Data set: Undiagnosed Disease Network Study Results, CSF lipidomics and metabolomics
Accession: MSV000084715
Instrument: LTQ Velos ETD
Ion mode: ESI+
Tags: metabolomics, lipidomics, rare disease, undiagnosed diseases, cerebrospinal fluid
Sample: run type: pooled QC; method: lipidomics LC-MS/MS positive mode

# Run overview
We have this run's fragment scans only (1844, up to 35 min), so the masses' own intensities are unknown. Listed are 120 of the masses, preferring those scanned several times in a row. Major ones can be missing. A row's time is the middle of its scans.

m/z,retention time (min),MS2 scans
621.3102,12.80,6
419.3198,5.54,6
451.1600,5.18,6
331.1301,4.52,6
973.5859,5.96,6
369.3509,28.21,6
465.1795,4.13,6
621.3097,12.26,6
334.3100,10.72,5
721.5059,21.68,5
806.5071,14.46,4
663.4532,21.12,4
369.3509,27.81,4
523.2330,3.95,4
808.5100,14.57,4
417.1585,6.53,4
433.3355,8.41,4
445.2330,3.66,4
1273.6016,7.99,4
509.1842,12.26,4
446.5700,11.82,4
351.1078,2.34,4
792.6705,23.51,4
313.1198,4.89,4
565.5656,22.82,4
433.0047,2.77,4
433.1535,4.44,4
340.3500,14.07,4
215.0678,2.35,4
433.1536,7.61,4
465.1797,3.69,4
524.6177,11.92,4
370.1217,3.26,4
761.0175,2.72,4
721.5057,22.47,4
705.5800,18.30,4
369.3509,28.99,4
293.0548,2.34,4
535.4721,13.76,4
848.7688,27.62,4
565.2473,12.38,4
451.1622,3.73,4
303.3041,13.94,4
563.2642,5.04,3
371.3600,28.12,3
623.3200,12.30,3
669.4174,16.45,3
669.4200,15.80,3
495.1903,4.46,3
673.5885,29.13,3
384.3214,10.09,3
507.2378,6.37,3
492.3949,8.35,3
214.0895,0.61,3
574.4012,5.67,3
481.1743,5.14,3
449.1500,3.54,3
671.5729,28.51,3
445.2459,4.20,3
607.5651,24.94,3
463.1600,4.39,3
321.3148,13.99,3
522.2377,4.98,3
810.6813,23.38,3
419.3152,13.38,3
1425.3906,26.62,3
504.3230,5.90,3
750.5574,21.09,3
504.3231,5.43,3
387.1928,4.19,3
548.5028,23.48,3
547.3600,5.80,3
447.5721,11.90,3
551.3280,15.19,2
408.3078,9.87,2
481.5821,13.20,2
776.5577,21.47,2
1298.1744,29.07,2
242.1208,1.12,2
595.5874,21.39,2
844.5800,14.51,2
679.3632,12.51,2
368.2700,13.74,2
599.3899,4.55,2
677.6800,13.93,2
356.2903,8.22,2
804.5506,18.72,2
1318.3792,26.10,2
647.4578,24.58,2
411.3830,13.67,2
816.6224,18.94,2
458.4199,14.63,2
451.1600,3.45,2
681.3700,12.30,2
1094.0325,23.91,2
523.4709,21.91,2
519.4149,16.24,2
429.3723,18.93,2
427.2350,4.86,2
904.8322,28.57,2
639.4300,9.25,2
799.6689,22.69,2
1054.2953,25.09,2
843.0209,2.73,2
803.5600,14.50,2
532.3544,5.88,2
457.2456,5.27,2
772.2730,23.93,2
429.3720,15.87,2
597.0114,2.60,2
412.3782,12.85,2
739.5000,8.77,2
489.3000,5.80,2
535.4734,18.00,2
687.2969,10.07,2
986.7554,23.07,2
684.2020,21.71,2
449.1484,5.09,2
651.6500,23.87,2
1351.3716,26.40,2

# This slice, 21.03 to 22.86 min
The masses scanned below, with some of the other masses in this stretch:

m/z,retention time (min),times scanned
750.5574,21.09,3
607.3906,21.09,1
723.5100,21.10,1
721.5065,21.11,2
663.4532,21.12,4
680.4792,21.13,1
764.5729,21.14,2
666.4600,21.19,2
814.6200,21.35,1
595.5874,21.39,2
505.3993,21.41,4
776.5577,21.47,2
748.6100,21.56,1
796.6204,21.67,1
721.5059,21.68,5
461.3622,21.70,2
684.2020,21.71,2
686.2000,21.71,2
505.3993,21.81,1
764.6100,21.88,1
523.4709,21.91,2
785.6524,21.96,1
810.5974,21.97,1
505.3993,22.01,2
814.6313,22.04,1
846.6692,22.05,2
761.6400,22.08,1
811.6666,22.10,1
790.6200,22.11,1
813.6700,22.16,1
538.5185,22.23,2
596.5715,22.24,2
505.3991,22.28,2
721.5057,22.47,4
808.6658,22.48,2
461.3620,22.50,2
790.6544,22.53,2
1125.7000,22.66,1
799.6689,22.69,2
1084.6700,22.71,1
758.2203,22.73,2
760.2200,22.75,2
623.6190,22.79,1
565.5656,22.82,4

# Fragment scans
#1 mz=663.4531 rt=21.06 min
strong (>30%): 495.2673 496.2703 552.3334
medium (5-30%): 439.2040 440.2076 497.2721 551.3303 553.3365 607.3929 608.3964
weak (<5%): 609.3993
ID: Likely Tris(2,4-di-tert-butylphenyl)phosphate, CC(C)(C)c1ccc(OP(=O)(Oc2ccc(C(C)(C)C)cc2C(C)(C)C)Oc2ccc(C(C)(C)C)cc2C(C)(C)C)c(C(C)(C)C)c1 (C42H63O4P, [M+H]+).

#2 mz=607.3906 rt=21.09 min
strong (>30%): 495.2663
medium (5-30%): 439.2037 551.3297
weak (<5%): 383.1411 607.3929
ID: Ion C38H56O4P+, likely [M+H]+ of C38H55O4P; structure open.
Candidates for C38H55O4P [M+H]+, with the chance of each:
CC(C)(C)c1ccc(OP(=O)(Oc2ccc(C(C)(C)C)cc2C(C)(C)C)Oc2ccc(C(C)(C)C)cc2C(C)(C)C)cc1 (in silico) 0.16
(2-tert-butylphenyl) bis(2,4-ditert-butylphenyl) phosphate, CC(C)(C)c1ccc(OP(=O)(Oc2ccccc2C(C)(C)C)Oc2ccc(C(C)(C)C)cc2C(C)(C)C)c(C(C)(C)C)c1 0.04
none of these 0.80
Annotated peaks:
439.2037 = C26H32O4P+
495.2663 = C30H40O4P+
551.3297 = C34H48O4P+ (C4H8 lost)
607.3929 = C38H56O4P+ (precursor)

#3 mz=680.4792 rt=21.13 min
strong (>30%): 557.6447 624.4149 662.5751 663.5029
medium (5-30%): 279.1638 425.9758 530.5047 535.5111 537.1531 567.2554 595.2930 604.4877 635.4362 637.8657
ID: Best ion formula, uncertain: C42H67NO4P+. This ion alone may not settle the call.

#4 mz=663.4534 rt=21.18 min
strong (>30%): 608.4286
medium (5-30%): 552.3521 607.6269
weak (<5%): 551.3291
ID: Ion formula C42H64O4P+; adduct and structure open. This scan alone may not settle the call. Some main peaks are unassigned, so the spectrum may be mixed.

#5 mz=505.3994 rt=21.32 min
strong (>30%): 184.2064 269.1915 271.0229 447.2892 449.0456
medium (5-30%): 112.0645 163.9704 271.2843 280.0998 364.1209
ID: Best ion formula, uncertain: C30H53N2O4+. This scan alone may not settle the call.

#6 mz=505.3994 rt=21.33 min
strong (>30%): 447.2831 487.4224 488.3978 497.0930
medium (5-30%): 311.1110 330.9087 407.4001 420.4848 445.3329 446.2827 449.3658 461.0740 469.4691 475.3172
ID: Best ion formula, uncertain: C30H53N2O4+. This scan alone may not settle the call.

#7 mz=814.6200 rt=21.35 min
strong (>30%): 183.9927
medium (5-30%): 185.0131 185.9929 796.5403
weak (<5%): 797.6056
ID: Best ion formula, uncertain: C46H87NO8P+. The selected precursor is its M+2 isotope peak.

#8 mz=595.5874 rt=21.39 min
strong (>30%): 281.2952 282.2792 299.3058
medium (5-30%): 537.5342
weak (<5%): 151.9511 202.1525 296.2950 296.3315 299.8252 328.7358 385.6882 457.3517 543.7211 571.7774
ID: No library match. Tentative formulas, best first: C36H75N4O2+, score 0.39.

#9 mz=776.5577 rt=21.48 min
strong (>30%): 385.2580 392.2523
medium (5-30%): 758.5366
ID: Best ion formula, uncertain: C45H79NO7P+. This scan alone may not settle the call.

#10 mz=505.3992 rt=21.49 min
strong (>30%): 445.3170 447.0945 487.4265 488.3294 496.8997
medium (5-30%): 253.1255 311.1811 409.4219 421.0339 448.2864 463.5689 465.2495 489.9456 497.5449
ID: Best ion formula, uncertain: C30H53N2O4+. This scan alone may not settle the call.

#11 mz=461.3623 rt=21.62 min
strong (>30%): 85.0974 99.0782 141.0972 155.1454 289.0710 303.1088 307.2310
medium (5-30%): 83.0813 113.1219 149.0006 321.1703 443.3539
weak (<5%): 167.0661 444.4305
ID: Best ion formula, uncertain: C29H49O4+. This scan alone may not settle the call. Some main peaks are unassigned, so the spectrum may be mixed.

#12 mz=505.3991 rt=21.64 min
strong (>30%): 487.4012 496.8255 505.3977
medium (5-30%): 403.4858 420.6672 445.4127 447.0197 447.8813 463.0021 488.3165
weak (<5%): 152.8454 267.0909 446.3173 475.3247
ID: Best ion formula, uncertain: C30H53N2O4+. This scan alone may not settle the call.

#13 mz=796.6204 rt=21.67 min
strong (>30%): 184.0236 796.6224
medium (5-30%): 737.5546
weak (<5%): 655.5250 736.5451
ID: Best ion formula, uncertain: C46H87NO7P+.

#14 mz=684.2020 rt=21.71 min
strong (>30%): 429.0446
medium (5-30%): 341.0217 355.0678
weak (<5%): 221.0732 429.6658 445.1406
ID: Likely siloxane background ion. This scan alone may not settle the call.

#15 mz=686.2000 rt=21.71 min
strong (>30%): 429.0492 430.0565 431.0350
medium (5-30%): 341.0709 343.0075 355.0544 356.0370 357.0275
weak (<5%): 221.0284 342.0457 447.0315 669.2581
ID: Likely siloxane background ion. This scan alone may not settle the call.

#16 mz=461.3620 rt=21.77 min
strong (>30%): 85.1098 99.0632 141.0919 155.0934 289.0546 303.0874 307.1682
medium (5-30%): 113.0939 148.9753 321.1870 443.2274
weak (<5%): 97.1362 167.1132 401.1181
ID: Best ion formula, uncertain: C29H49O4+. This scan alone may not settle the call. Some main peaks are unassigned, so the spectrum may be mixed.

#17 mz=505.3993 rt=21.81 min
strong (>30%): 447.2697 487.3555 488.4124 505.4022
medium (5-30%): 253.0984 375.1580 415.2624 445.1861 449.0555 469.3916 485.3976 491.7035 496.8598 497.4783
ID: Best ion formula, uncertain: C30H53N2O4+. This scan alone may not settle the call. Some main peaks are unassigned, so the spectrum may be mixed.

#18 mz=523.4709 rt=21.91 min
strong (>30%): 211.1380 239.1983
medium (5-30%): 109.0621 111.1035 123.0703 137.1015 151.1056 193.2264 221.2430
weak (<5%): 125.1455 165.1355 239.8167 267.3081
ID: Ion formula C33H63O4+; adduct and structure open. This scan alone may not settle the call.

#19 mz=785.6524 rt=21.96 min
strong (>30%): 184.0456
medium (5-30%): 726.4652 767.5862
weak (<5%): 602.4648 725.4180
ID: Best ion formula, uncertain: C45H90N2O6P+. Some main peaks are unassigned, so the spectrum may be mixed.

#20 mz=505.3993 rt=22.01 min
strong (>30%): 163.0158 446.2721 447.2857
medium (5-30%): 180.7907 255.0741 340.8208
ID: Best ion formula, uncertain: C30H53N2O4+. This scan alone may not settle the call.

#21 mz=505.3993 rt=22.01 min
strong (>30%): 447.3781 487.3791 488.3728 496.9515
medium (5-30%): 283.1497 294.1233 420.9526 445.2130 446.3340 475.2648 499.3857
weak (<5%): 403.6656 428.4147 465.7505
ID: Best ion formula, uncertain: C30H53N2O4+. This scan alone may not settle the call.

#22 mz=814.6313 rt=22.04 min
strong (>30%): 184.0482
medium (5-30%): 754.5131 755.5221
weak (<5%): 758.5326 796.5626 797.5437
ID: Best ion formula, uncertain: C46H89NO8P+. This scan alone may not settle the call.

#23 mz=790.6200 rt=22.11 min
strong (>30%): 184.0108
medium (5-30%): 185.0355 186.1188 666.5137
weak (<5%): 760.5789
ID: Best ion formula, uncertain: C44H87NO8P+. The selected precursor is its M+2 isotope peak.

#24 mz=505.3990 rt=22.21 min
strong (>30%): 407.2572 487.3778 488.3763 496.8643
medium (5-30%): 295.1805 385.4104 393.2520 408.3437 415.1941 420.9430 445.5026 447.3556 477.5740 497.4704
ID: Best ion formula, uncertain: C30H53N2O4+. This scan alone may not settle the call.

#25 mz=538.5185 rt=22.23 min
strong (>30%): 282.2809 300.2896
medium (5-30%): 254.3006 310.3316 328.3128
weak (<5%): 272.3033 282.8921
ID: Ion C34H68NO3+, likely [M+H]+ of C34H67NO3; structure open.

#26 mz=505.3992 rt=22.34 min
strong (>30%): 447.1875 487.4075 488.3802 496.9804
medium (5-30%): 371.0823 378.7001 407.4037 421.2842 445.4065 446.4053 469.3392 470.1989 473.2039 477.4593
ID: Best ion formula, uncertain: C30H53N2O4+. This scan alone may not settle the call.

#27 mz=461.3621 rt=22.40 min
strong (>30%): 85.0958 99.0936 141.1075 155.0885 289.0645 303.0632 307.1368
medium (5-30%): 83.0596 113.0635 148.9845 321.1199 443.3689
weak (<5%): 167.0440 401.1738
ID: Ion formula C29H49O4+; adduct and structure open. This scan alone may not settle the call. Some main peaks are unassigned, so the spectrum may be mixed.

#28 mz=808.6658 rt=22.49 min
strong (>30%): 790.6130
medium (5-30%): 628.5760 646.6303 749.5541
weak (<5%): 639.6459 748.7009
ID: Ion formula C48H90NO8+; adduct and structure open. This scan alone may not settle the call. Some main peaks are unassigned, so the spectrum may be mixed.

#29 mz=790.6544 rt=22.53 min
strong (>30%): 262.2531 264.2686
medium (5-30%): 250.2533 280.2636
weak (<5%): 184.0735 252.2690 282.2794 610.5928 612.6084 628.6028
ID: Tentatively the lipid HexCer 42:3;O2 (C48H89NO8, [M+H-H2O]+).
Annotated peaks:
250.2533 = C17H32N+
262.2531 = C18H32N+
264.2686 = C18H34N+
280.2636 = C18H34NO+
612.6084 = C42H78NO+

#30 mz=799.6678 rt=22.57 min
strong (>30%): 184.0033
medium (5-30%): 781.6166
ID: Best ion formula, uncertain: C46H92N2O6P+.

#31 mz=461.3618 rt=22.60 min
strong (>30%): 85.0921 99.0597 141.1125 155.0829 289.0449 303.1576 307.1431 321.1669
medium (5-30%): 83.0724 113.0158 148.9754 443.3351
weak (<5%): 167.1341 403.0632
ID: Ion formula C29H49O4+; adduct and structure open. This scan alone may not settle the call. Some main peaks are unassigned, so the spectrum may be mixed.

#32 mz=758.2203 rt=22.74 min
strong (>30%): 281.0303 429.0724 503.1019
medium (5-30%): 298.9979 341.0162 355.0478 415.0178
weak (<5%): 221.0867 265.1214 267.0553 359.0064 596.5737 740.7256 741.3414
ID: Likely siloxane background ion. This scan alone may not settle the call.

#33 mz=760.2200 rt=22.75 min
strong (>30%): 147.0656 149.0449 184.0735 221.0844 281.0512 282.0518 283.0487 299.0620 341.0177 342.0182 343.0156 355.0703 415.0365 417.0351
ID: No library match. No formula scored well. Low-mass fragments fit 149.0449 C5H9O5+, 147.0656 C6H11O4+.

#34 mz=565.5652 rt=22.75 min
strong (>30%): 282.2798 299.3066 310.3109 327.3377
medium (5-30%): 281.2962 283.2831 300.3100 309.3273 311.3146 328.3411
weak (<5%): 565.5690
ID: Likely N-[2-(hexadecanoylamino)ethyl]octadecanamide, CCCCCCCCCCCCCCCCCC(=O)NCCNC(=O)CCCCCCCCCCCCCCC or a close isomer (C36H72N2O2, [M+H]+). Likely class: Fatty Acyls.
Annotated peaks:
281.2962 = C18H37N2+
282.2798 = C18H36NO+
299.3066 = C18H39N2O+
309.3273 = C20H41N2+
310.3109 = C20H40NO+
327.3377 = C20H43N2O+
565.5690 = C36H73N2O2+ (precursor)

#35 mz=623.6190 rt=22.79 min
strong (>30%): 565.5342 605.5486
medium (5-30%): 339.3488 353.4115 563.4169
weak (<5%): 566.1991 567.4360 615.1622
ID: Likely inorganic or metal-containing ion. This scan alone may not settle the call.

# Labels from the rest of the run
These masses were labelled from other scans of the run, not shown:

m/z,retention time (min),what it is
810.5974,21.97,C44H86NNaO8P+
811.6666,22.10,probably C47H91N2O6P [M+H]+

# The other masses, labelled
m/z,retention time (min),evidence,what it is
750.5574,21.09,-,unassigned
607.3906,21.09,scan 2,probably C38H55O4P [M+H]+
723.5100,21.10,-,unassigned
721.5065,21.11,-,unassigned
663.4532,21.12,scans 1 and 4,"likely Tris(2,4-di-tert-butylphenyl)phosphate, C42H63O4P [M+H]+, usually a lab contaminant"
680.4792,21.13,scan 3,tentatively C42H67NO4P+
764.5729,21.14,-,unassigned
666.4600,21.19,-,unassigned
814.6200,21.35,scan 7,perhaps an isotope peak of C46H87NO8P+
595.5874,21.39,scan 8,unassigned
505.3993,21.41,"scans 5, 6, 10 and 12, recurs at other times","tentatively C30H53N2O4+ (perhaps background, or a peak's tail)"
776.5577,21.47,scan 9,tentatively C45H79NO7P+
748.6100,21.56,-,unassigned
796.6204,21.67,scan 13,tentatively C46H87NO7P+
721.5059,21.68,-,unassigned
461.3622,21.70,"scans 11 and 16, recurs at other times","tentatively C29H49O4+ (the spectrum may be mixed) (perhaps background, or a peak's tail)"
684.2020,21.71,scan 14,probably a siloxane background ion
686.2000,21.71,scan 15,probably a siloxane background ion
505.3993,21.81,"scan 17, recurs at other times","tentatively C30H53N2O4+ (the spectrum may be mixed) (perhaps background, or a peak's tail)"
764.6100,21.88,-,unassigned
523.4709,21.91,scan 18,probably C33H63O4+
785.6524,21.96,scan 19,tentatively C45H90N2O6P+ (the spectrum may be mixed)
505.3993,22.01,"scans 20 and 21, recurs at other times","tentatively C30H53N2O4+ (perhaps background, or a peak's tail)"
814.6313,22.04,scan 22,tentatively C46H89NO8P+
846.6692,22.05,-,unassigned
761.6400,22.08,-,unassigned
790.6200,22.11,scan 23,perhaps an isotope peak of C44H87NO8P+
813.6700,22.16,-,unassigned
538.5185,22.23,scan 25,probably C34H67NO3 [M+H]+
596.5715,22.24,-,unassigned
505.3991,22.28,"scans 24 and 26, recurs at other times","tentatively C30H53N2O4+ (perhaps background, or a peak's tail)"
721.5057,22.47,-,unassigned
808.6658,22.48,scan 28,probably C48H90NO8+ (the spectrum may be mixed)
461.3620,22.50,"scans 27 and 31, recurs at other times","probably C29H49O4+ (the spectrum may be mixed) (perhaps background, or a peak's tail)"
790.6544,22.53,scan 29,"tentatively HexCer 42:3;O2, C48H89NO8 [M+H-H2O]+"
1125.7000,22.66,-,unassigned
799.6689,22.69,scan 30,tentatively C46H92N2O6P+
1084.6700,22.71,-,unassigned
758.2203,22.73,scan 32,probably a siloxane background ion
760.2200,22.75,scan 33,unassigned
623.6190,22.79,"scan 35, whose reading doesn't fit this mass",unassigned
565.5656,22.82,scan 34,"likely N-[2-(hexadecanoylamino)ethyl]octadecanamide or an isomer, C36H72N2O2 [M+H]+, usually a lab contaminant"